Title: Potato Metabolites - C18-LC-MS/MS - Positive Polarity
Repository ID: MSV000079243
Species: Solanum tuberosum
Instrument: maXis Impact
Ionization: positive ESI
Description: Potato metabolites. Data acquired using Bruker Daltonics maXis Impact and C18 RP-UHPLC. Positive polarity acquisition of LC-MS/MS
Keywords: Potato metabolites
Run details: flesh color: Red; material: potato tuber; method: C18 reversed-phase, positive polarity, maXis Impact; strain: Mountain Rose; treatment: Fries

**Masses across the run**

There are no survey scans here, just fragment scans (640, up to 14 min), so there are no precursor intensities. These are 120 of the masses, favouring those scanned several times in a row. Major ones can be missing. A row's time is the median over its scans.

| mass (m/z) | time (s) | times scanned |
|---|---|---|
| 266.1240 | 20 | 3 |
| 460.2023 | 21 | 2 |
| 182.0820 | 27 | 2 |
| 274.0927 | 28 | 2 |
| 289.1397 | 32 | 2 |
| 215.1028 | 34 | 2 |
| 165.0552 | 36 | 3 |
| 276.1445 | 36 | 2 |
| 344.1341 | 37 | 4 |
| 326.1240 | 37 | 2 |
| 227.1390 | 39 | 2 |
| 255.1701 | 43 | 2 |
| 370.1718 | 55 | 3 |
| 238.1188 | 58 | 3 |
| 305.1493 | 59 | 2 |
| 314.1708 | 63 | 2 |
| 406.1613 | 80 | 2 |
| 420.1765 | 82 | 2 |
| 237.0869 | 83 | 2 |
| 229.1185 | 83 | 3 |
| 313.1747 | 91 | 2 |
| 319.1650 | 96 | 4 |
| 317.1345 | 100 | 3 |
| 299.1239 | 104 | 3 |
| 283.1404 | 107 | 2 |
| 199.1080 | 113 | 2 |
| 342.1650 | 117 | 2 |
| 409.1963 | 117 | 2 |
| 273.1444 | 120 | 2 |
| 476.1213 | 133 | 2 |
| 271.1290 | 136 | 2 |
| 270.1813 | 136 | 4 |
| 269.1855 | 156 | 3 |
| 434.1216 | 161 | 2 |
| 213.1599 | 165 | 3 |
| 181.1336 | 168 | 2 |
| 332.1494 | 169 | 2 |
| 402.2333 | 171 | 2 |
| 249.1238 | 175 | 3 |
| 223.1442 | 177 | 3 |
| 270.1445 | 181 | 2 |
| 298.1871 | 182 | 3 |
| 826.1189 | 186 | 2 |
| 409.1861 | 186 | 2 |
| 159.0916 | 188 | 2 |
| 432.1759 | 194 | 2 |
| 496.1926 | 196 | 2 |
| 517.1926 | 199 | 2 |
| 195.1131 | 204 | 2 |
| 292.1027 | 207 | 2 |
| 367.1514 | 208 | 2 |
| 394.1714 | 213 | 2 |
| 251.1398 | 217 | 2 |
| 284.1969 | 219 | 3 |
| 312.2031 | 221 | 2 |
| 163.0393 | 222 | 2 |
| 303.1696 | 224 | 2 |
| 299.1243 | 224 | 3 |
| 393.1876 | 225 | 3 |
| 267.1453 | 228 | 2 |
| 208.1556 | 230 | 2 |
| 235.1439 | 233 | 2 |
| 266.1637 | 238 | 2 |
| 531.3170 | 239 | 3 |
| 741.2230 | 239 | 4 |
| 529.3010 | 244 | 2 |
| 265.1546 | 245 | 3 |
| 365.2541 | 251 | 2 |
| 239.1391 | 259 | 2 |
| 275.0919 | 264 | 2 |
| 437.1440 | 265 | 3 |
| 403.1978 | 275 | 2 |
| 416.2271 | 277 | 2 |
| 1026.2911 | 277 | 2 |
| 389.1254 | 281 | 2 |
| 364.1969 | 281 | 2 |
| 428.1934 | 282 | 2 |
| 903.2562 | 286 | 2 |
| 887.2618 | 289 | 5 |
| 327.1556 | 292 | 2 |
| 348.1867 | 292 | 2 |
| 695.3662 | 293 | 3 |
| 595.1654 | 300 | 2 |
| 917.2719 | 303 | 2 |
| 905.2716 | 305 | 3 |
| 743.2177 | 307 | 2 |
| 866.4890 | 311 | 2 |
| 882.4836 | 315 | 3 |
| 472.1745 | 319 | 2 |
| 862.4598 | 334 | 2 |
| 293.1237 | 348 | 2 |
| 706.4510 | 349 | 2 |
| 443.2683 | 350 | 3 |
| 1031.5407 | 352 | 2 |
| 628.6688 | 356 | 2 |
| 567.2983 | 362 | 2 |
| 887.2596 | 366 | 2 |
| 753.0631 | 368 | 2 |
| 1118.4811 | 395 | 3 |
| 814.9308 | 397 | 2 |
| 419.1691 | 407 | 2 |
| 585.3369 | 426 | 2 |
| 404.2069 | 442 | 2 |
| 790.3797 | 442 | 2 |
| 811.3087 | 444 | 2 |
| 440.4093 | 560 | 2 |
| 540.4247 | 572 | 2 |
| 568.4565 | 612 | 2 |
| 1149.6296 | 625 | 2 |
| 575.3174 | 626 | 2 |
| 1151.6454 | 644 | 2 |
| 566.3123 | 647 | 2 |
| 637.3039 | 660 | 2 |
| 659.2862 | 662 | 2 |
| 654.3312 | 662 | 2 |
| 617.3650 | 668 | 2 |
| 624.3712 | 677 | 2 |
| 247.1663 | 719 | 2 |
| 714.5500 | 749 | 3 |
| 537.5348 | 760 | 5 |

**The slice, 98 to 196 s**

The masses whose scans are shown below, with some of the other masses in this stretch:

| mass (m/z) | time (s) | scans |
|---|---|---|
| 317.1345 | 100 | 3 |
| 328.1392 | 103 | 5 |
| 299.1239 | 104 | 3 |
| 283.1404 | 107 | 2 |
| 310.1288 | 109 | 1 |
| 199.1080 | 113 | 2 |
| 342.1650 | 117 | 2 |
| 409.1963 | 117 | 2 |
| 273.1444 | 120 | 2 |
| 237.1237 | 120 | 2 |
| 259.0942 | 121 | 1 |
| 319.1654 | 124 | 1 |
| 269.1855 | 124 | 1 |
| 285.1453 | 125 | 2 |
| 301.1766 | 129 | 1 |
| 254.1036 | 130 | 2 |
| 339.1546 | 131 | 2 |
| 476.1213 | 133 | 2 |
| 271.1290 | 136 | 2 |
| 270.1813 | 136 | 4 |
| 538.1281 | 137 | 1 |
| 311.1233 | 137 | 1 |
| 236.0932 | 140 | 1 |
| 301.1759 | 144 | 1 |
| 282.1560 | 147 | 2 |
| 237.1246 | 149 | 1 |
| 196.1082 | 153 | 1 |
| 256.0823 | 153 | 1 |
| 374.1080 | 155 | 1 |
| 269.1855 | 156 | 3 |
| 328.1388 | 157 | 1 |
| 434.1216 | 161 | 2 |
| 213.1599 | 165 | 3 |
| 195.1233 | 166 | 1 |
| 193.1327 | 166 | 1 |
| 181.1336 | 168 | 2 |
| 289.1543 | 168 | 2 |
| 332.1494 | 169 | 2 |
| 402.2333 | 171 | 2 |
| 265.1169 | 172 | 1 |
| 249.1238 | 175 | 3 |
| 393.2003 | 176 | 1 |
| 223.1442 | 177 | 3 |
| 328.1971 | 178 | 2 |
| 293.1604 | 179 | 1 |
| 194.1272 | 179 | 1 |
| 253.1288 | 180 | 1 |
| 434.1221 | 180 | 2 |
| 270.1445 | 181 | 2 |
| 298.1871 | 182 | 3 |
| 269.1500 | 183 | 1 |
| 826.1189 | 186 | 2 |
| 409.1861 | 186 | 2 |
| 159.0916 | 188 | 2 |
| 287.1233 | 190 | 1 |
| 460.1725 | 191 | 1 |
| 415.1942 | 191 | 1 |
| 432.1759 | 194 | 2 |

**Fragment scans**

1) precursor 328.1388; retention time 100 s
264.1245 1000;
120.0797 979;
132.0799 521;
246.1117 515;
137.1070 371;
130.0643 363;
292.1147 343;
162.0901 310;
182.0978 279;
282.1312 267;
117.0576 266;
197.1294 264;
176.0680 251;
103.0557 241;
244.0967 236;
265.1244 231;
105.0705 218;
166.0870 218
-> C15H22NO7+; most likely C15H21NO7 as [M+H]+. No structure assigned. Estimated probability 0.99.
Peak formulas, by exact mass: 282.1312 = C14H20NO5+ loss of CH2O2; 264.1245 = C14H18NO4+ loss of CH2O2 + H2O; 246.1117 = C14H16NO3+; 244.0967 = C14H14NO3+; 166.0870 = C9H12NO2+ loss of C6H10O5; 162.0901 = C10H12NO+ loss of C5H10O6; 132.0799 = C9H10N+ loss of C6H12O7; 130.0643 = C9H8N+ loss of C6H14O7; 120.0797 = C8H10N+; 117.0576 = C8H7N+•; 105.0705 = C8H9+

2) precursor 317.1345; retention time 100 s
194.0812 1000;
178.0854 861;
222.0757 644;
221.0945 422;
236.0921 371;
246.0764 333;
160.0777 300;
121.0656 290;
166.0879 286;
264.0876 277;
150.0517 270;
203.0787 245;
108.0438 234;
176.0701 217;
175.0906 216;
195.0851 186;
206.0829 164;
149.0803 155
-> Ion formula probably C13H21N2O7+. Estimated probability 0.61.
Peak formulas, by exact mass: 264.0876 = C13H14NO5+ loss of 2 H2O + NH3; 246.0764 = C13H12NO4+; 236.0921 = C12H14NO4+; 222.0757 = C11H12NO4+; 194.0812 = C10H12NO3+ loss of C3H9NO4; 178.0854 = C10H12NO2+ loss of C3H9NO5; 176.0701 = C10H10NO2+; 149.0803 = C6H13O4+ loss of C7H8N2O3; 121.0656 = C8H9O+ loss of C5H12N2O6; 108.0438 = C6H6NO+

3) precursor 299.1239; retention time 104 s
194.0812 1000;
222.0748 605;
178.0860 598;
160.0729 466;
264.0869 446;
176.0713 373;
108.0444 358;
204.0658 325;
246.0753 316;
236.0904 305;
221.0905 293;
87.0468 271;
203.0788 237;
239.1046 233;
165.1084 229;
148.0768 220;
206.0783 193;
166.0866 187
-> Ion formula probably C13H19N2O6+. Estimated probability 0.61.
Peak formulas, by exact mass: 264.0869 = C13H14NO5+ loss of H2O + NH3; 246.0753 = C13H12NO4+ loss of 2 H2O + NH3; 236.0904 = C12H14NO4+ loss of CH5NO2; 222.0748 = C11H12NO4+ loss of C2H7NO2; 221.0905 = C11H13N2O3+ loss of C2H6O3; 204.0658 = C11H10NO3+; 194.0812 = C10H12NO3+ loss of C3H7NO3; 178.0860 = C10H12NO2+ loss of C3H7NO4; 176.0713 = C10H10NO2+ loss of C3H9NO4; 166.0866 = C9H12NO2+ loss of C4H7NO4; 148.0768 = C9H10NO+ loss of C4H9NO5; 108.0444 = C6H6NO+ loss of C7H13NO5

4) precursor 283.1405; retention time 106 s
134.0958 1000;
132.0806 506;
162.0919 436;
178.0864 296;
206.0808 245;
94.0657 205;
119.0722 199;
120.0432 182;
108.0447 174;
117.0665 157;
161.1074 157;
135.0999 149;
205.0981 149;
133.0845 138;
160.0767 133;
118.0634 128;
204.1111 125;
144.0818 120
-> C12H19N4O4+; most likely C12H18N4O4 as [M+H]+. No structure assigned. Estimated probability 0.92.
Peak formulas, by exact mass: 206.0808 = C11H12NO3+ loss of CH7N3O; 205.0981 = C11H13N2O2+ loss of CH6N2O2; 178.0864 = C10H12NO2+ loss of C2H7N3O2; 162.0919 = C10H12NO+ loss of C2H7N3O3; 161.1074 = C10H13N2+ loss of C2H6N2O4; 160.0767 = C10H10NO+ loss of C2H9N3O3; 144.0818 = C10H10N+ loss of C2H9N3O4; 134.0958 = C9H12N+ loss of C3H7N3O4; 132.0806 = C9H10N+ loss of C3H9N3O4; 119.0722 = C8H9N+•; 117.0665 = C4H9N2O2+ loss of C8H10N2O2; 108.0447 = C6H6NO+ loss of C6H13N3O3; 94.0657 = C6H8N+ loss of C6H11N3O4

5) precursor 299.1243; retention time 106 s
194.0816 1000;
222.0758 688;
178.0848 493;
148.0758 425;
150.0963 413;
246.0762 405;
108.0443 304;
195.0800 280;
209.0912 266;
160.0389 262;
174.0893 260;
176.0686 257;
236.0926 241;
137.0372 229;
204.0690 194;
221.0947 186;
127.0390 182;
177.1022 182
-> Ion formula probably C13H19N2O6+. Estimated probability 0.67.
Peak formulas, by exact mass: 246.0762 = C13H12NO4+ loss of 2 H2O + NH3; 236.0926 = C12H14NO4+ loss of CH5NO2; 222.0758 = C11H12NO4+ loss of C2H7NO2; 209.0912 = C10H13N2O3+ loss of C3H6O3; 194.0816 = C10H12NO3+ loss of C3H7NO3; 178.0848 = C10H12NO2+ loss of C3H7NO4; 177.1022 = C10H13N2O+ loss of C3H6O5; 160.0389 = C9H6NO2+; 148.0758 = C9H10NO+ loss of C4H9NO5; 127.0390 = C6H7O3+ loss of C7H12N2O3; 108.0443 = C6H6NO+ loss of C7H13NO5

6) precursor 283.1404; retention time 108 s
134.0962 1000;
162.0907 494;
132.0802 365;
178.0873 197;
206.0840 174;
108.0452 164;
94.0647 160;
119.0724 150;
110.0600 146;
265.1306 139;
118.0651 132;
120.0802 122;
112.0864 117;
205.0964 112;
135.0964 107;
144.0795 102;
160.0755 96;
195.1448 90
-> C12H19N4O4+; most likely C12H18N4O4 as [M+H]+. No structure assigned. Estimated probability 0.92.
Peak formulas, by exact mass: 265.1306 = C12H17N4O3+ loss of H2O; 205.0964 = C11H13N2O2+ loss of CH6N2O2; 178.0873 = C10H12NO2+ loss of C2H7N3O2; 162.0907 = C10H12NO+ loss of C2H7N3O3; 160.0755 = C10H10NO+ loss of C2H9N3O3; 144.0795 = C10H10N+ loss of C2H9N3O4; 134.0962 = C9H12N+ loss of C3H7N3O4; 132.0802 = C9H10N+ loss of C3H9N3O4; 120.0802 = C8H10N+ loss of C4H9N3O4; 119.0724 = C8H9N+•; 118.0651 = C8H8N+ loss of C4H11N3O4; 112.0864 = C5H10N3+ loss of C7H9NO4; 110.0600 = C6H8NO+ loss of C6H11N3O3; 108.0452 = C6H6NO+ loss of C6H13N3O3; 94.0647 = C6H8N+ loss of C6H11N3O4

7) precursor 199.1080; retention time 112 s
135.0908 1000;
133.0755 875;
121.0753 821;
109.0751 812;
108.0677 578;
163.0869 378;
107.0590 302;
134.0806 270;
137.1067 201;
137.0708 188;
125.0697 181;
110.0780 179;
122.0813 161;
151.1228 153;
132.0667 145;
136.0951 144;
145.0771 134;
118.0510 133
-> C9H15N2O3+; most likely C9H14N2O3 as [M+H]+. No structure assigned. Estimated probability 0.97. Class: Diazines.
Peak formulas, by exact mass: 163.0869 = C9H11N2O+ loss of 2 H2O; 145.0771 = C9H9N2+ loss of 3 H2O; 137.1067 = C8H13N2+ loss of CH2O3; 137.0708 = C7H9N2O+ loss of C2H6O2; 135.0908 = C8H11N2+ loss of CH2O2 + H2O; 133.0755 = C8H9N2+; 125.0697 = C6H9N2O+ loss of C3H6O2; 121.0753 = C7H9N2+ loss of C2H6O3; 118.0510 = C4H8NO3+ loss of C5H7N; 109.0751 = C6H9N2+ loss of C3H6O3; 108.0677 = C6H8N2+•; 107.0590 = C6H7N2+ loss of C3H8O3
Chance of each structure for C9H14N2O3 [M+H]+: 2-Methyl-3-(2',3',4'-trihydroxybutyl)pyrazine, Cc1nccnc1CC(O)C(O)CO, p=0.36; 4-(6-methylpyrazin-2-yl)butane-1,2,3-triol, Cc1cncc(CC(O)C(O)CO)n1, p=0.17; none of these, p=0.47

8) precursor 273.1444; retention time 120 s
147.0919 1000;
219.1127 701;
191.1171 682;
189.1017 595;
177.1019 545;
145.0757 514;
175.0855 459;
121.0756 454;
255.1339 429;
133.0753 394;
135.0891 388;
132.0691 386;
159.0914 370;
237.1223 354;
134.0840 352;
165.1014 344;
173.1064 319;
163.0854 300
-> C12H21N2O5+; most likely C12H20N2O5 as [M+H]+. No structure assigned. Estimated probability 0.98.
Peak formulas, by exact mass: 255.1339 = C12H19N2O4+ loss of H2O; 237.1223 = C12H17N2O3+ loss of 2 H2O; 219.1127 = C12H15N2O2+ loss of 3 H2O; 191.1171 = C11H15N2O+; 189.1017 = C11H13N2O+; 177.1019 = C10H13N2O+; 175.0855 = C10H11N2O+; 173.1064 = C11H13N2+; 165.1014 = C9H13N2O+ loss of C3H8O4; 163.0854 = C9H11N2O+; 159.0914 = C10H11N2+; 147.0919 = C9H11N2+; 145.0757 = C9H9N2+; 134.0840 = C8H10N2+•; 133.0753 = C8H9N2+; 132.0691 = C8H8N2+•; 121.0756 = C7H9N2+ loss of C5H12O5
Chance of each structure for C12H20N2O5 [M+H]+: 4-[5-(3,4-dihydroxybutyl)pyrazin-2-yl]butane-1,2,3-triol, OCC(O)CCc1cnc(CC(O)C(O)CO)cn1, p=0.18; none of these, p=0.82

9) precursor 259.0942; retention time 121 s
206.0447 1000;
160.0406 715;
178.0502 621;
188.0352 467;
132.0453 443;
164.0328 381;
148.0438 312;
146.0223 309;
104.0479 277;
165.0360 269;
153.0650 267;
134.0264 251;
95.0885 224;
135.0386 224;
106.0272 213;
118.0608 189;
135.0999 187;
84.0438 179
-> Ion formula probably C10H15N2O6+. A better scan would help confirm this.

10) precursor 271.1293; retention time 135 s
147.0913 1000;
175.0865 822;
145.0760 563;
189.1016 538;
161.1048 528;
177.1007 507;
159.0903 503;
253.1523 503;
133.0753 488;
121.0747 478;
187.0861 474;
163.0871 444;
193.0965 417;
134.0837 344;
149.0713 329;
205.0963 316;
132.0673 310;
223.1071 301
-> C12H19N2O5+; most likely C12H18N2O5 as [M+H]+. No structure assigned. Estimated probability 0.91.
Peak formulas, by exact mass: 223.1071 = C11H15N2O3+ loss of CH4O2; 205.0963 = C11H13N2O2+; 193.0965 = C10H13N2O2+ loss of C2H6O3; 189.1016 = C11H13N2O+; 187.0861 = C11H11N2O+; 175.0865 = C10H11N2O+; 163.0871 = C9H11N2O+ loss of C3H8O4; 159.0903 = C10H11N2+; 149.0713 = C8H9N2O+ loss of C4H10O4; 147.0913 = C9H11N2+ loss of C3H8O5; 145.0760 = C9H9N2+; 134.0837 = C8H10N2+•; 133.0753 = C8H9N2+ loss of C4H10O5; 132.0673 = C8H8N2+•; 121.0747 = C7H9N2+ loss of C5H10O5
Chance of each structure: OCC(O)C=Cc1cnc(CC(O)C(O)CO)cn1 as [M+H]+, p=0.43; 4-[6-(2,3,4-trihydroxybutyl)pyrazin-2-yl]butane-1,2,3-triol, OCC(O)C(O)Cc1cncc(CC(O)C(O)CO)n1 as [M+H-H2O]+, p=0.06; none of these, p=0.51

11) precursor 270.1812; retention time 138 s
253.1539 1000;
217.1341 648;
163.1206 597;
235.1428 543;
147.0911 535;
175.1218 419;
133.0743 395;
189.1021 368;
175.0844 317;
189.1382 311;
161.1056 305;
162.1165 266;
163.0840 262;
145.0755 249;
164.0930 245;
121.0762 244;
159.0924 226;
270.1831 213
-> Ion formula probably C13H24N3O3+. Estimated probability 0.51.
Peak formulas, by exact mass: 270.1831 = C13H24N3O3+ precursor; 253.1539 = C13H21N2O3+ loss of NH3; 235.1428 = C13H19N2O2+ loss of H2O + NH3; 217.1341 = C13H17N2O+ loss of 2 H2O + NH3; 189.1382 = C12H17N2+; 189.1021 = C11H13N2O+; 175.1218 = C11H15N2+; 164.0930 = C9H12N2O+•; 159.0924 = C10H11N2+; 147.0911 = C9H11N2+; 145.0755 = C9H9N2+; 121.0762 = C7H9N2+ loss of C6H15NO3

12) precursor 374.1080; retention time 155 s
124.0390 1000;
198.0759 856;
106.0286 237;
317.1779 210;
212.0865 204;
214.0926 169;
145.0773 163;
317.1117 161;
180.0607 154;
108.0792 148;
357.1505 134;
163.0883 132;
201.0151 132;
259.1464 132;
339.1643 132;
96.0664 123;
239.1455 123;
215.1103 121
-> Ion formula probably C15H20NO10+.

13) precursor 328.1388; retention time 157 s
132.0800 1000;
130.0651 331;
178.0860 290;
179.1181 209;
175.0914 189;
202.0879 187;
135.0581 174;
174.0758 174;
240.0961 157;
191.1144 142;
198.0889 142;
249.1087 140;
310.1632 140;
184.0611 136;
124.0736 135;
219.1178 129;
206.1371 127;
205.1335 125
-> Ion formula probably C15H22NO7+. A better scan would help confirm this.

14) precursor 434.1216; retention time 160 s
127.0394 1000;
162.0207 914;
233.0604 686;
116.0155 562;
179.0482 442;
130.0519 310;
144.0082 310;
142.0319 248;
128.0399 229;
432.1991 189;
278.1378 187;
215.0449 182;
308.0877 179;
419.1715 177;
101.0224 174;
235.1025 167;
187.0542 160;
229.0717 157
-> C16H24N3O9S+; most likely C16H23N3O9S as [M+H]+. No structure assigned. A better scan would help confirm this. Estimated probability 0.90.
Peak formulas, by exact mass: 308.0877 = C13H14N3O6+; 278.1378 = C15H20NO4+ loss of CH4N2O5S; 235.1025 = C13H17NOS+•; 229.0717 = C10H13O6+; 215.0449 = C11H7N2O3+; 142.0319 = C6H8NOS+; 130.0519 = C8H6N2+•; 127.0394 = C6H7O3+; 116.0155 = C4H6NOS+; 101.0224 = C4H5O3+

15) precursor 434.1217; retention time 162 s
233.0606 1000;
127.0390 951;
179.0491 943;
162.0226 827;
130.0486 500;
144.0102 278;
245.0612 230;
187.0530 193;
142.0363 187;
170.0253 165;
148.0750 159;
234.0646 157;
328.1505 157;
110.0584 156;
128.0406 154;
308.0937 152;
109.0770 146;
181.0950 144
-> C16H24N3O9S+; most likely C16H23N3O9S as [M+H]+. No structure assigned. Estimated probability 0.91.
Peak formulas, by exact mass: 328.1505 = C14H22N3O6+ loss of C2H2O3S; 308.0937 = C15H18NO4S+ loss of CH6N2O5; 162.0226 = C5H8NO3S+; 148.0750 = C9H10NO+; 144.0102 = C5H6NO2S+; 142.0363 = C5H6N2O3+•; 130.0486 = C5H8NO3+; 127.0390 = C6H7O3+; 109.0770 = C6H9N2+

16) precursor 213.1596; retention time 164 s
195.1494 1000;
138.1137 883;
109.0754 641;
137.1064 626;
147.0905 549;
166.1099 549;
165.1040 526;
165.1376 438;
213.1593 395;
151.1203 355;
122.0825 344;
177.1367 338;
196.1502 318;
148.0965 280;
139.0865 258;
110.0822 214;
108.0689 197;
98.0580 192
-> Ion formula C11H21N2O2+; adduct and structure open. A better scan would help confirm this.

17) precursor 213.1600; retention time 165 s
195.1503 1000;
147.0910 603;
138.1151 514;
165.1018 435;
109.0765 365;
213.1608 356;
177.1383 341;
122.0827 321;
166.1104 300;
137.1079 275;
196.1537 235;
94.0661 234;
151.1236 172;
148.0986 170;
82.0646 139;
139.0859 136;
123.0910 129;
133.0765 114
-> Ion formula C11H21N2O2+; adduct and structure open. Estimated probability 0.99.
Peak formulas, by exact mass: 213.1608 = C11H21N2O2+ precursor; 195.1503 = C11H19N2O+ loss of H2O; 177.1383 = C11H17N2+ loss of 2 H2O; 166.1104 = C9H14N2O+•; 165.1018 = C9H13N2O+; 151.1236 = C9H15N2+ loss of C2H6O2; 148.0986 = C9H12N2+•; 147.0910 = C9H11N2+; 139.0859 = C7H11N2O+ loss of C4H10O; 137.1079 = C8H13N2+ loss of C3H8O2; 133.0765 = C8H9N2+; 123.0910 = C7H11N2+ loss of C4H10O2; 122.0827 = C7H10N2+•; 109.0765 = C6H9N2+ loss of C5H12O2; 94.0661 = C6H8N+ loss of C5H13NO2; 82.0646 = C5H8N+ loss of C6H13NO2

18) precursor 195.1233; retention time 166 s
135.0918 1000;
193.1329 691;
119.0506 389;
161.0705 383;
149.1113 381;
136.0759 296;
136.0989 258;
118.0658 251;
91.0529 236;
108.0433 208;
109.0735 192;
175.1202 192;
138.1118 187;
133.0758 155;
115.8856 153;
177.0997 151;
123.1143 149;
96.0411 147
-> Fragments with one fitting formula: 133.0758 C8H9N2+, 118.0658 C8H8N+.

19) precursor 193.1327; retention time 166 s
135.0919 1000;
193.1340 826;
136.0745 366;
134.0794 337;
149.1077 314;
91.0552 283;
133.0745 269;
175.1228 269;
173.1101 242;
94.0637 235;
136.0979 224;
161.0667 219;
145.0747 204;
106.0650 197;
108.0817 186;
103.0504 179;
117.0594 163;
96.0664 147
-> C11H17N2O+; most likely C11H16N2O as [M+H]+. No structure assigned.

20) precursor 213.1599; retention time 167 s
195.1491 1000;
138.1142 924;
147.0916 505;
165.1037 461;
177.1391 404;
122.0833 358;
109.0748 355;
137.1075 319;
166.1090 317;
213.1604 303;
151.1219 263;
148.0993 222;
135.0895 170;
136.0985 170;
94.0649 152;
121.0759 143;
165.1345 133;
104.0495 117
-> Ion formula C11H21N2O2+; adduct and structure open. Estimated probability 0.99.
Peak formulas, by exact mass: 213.1604 = C11H21N2O2+ precursor; 195.1491 = C11H19N2O+ loss of H2O; 177.1391 = C11H17N2+ loss of 2 H2O; 166.1090 = C9H14N2O+•; 151.1219 = C9H15N2+ loss of C2H6O2; 148.0993 = C9H12N2+•; 147.0916 = C9H11N2+; 137.1075 = C8H13N2+ loss of C3H8O2; 136.0985 = C8H12N2+•; 122.0833 = C7H10N2+•; 109.0748 = C6H9N2+ loss of C5H12O2; 104.0495 = C7H6N+; 94.0649 = C6H8N+ loss of C5H13NO2

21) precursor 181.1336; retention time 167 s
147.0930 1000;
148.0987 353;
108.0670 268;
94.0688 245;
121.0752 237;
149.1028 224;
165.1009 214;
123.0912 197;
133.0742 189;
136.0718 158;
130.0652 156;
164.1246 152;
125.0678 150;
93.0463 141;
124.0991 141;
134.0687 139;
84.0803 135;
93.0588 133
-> C10H17N2O+; most likely C10H16N2O as [M+H]+. No structure assigned. Some main peaks are unassigned, so the spectrum may be mixed.

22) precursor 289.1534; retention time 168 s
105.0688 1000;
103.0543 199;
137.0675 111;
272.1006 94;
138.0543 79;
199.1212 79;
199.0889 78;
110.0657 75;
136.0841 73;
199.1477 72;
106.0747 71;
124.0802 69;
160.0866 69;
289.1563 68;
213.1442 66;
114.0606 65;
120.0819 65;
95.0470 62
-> Ion formula probably C16H21N2O3+. Estimated probability 0.58.
Peak formulas, by exact mass: 289.1563 = C16H21N2O3+ precursor; 199.1477 = C15H19+ loss of CH2N2O3; 138.0543 = C7H8NO2+ loss of C9H13NO; 120.0819 = C8H10N+ loss of C8H11NO3; 105.0688 = C8H9+ loss of C8H12N2O3; 103.0543 = C8H7+ loss of C8H14N2O3

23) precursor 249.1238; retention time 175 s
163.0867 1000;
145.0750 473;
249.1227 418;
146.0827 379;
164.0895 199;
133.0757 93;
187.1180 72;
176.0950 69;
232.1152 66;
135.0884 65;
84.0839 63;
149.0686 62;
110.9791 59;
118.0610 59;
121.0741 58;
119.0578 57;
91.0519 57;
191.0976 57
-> C13H17N2O3+; most likely C13H16N2O3 as [M+H]+. No structure assigned. Estimated probability 0.79.
Peak formulas, by exact mass: 249.1227 = C13H17N2O3+ precursor; 163.0867 = C9H11N2O+ loss of C4H6O2; 146.0827 = C9H10N2+•; 145.0750 = C9H9N2+ loss of C4H8O3; 133.0757 = C8H9N2+ loss of C5H8O3

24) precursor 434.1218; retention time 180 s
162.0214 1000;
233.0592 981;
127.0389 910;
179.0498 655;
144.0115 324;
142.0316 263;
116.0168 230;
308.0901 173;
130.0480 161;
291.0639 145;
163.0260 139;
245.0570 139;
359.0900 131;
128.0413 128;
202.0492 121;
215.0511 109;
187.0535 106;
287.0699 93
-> C16H24N3O9S+; most likely C16H23N3O9S as [M+H]+. No structure assigned. Estimated probability 0.94.
Peak formulas, by exact mass: 359.0900 = C14H19N2O7S+ loss of C2H5NO2; 308.0901 = C10H18N3O6S+ loss of C6H6O3; 291.0639 = C10H15N2O6S+ loss of C6H9NO3; 287.0699 = C11H15N2O5S+ loss of C5H9NO4; 179.0498 = C13H7O+; 162.0214 = C5H8NO3S+; 144.0115 = C5H6NO2S+; 142.0316 = C6H8NOS+; 127.0389 = C6H7O3+; 116.0168 = C4H6NOS+

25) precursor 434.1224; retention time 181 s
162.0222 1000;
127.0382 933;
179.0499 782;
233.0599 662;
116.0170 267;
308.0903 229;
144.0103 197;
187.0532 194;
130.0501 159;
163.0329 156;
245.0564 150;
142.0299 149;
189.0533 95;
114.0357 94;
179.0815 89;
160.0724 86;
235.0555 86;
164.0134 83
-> C16H24N3O9S+; most likely C16H23N3O9S as [M+H]+. No structure assigned. Estimated probability 0.92. Class: Carboxylic acids and derivatives.
Peak formulas, by exact mass: 308.0903 = C10H18N3O6S+ loss of C6H6O3; 235.0555 = C7H11N2O7+ loss of C9H13NO2S; 179.0815 = C9H11N2O2+; 179.0499 = C13H7O+; 163.0329 = C8H7N2S+; 162.0222 = C5H8NO3S+; 160.0724 = C5H10N3O3+; 144.0103 = C5H6NO2S+; 130.0501 = C5H8NO3+; 127.0382 = C6H7O3+; 116.0170 = C4H6NOS+

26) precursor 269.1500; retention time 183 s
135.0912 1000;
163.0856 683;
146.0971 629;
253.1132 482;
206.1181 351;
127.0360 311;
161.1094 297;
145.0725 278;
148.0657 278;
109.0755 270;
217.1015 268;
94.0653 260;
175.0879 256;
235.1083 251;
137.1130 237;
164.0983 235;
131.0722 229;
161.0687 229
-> Fragments with one fitting formula: 146.0971 C10H12N+, 135.0912 C8H11N2+, 109.0755 C6H9N2+, 94.0653 C6H8N+. Formula candidates: C13H21N2O4+, score 0.16.

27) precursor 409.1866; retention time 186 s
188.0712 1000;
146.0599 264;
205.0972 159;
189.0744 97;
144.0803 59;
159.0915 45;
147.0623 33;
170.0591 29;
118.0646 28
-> Ion formula C22H25N4O4+; adduct and structure open. Estimated probability 0.99. Class: Indoles and derivatives.
Peak formulas, by exact mass: 205.0972 = C11H13N2O2+; 188.0712 = C11H10NO2+; 159.0915 = C10H11N2+; 146.0599 = C9H8NO+; 144.0803 = C10H10N+

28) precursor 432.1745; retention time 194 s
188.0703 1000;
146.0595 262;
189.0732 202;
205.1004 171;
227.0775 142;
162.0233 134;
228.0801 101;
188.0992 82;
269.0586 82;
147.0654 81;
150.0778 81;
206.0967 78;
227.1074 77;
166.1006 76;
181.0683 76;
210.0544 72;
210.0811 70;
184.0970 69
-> Unassigned.

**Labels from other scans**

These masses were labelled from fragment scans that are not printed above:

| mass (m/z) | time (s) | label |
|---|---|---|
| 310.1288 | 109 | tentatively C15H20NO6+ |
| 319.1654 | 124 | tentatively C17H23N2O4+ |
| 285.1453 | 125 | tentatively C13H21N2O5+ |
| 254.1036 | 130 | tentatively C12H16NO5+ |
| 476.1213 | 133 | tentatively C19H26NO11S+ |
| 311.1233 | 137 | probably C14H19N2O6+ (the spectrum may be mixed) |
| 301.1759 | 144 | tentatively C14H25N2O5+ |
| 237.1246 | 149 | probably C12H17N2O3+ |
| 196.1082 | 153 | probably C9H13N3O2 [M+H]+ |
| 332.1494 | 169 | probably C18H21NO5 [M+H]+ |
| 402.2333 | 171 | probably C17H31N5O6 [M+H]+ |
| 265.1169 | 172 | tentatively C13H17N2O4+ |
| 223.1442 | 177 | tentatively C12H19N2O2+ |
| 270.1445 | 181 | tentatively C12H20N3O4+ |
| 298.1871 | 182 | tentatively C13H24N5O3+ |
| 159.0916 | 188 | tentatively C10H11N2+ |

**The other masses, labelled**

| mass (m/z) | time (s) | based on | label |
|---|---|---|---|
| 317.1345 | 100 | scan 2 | tentatively C13H21N2O7+ |
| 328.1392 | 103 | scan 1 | probably C15H21NO7 [M+H]+ |
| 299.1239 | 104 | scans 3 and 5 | tentatively C13H19N2O6+ |
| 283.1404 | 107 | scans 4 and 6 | probably C12H18N4O4 [M+H]+ |
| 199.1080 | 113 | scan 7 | probably C9H14N2O3 [M+H]+ |
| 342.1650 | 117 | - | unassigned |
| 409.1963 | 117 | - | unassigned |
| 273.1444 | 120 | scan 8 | probably C12H20N2O5 [M+H]+ |
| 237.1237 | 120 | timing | probably [M+H-2H2O]+ of the molecule that gives 273.1444 (C12H20N2O5) |
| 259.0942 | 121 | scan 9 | tentatively C10H15N2O6+ |
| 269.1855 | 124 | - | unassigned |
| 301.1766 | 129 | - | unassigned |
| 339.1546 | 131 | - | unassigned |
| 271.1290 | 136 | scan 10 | probably C12H18N2O5 [M+H]+ |
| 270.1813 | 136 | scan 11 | tentatively C13H24N3O3+ |
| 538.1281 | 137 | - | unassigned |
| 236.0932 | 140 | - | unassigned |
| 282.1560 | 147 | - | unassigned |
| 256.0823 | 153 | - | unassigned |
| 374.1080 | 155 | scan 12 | tentatively C15H20NO10+ |
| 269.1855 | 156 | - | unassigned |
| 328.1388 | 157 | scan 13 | tentatively C15H22NO7+ |
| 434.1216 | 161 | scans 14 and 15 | probably C16H23N3O9S [M+H]+ |
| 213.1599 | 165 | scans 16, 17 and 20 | probably C11H21N2O2+ |
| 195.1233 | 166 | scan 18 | unassigned |
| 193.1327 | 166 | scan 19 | probably C11H16N2O [M+H]+ |
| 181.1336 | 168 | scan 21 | probably C10H16N2O [M+H]+ (the spectrum may be mixed) |
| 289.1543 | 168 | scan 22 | tentatively C16H21N2O3+ |
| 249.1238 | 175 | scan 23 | probably C13H16N2O3 [M+H]+ |
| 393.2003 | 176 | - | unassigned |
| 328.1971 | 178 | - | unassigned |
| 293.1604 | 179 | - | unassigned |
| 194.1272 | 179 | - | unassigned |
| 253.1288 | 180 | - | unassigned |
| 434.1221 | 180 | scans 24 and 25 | probably C16H23N3O9S [M+H]+ |
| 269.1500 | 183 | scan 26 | unassigned |
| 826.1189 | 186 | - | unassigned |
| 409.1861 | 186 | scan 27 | C22H25N4O4+ |
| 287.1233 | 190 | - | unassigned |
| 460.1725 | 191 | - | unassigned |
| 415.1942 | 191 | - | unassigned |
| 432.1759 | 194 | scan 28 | unassigned |

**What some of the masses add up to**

- At 120 s, 2 masses probably come from one molecule, C12H20N2O5: 273.1444 [M+H]+ and 237.1237 [M+H-2H2O]+.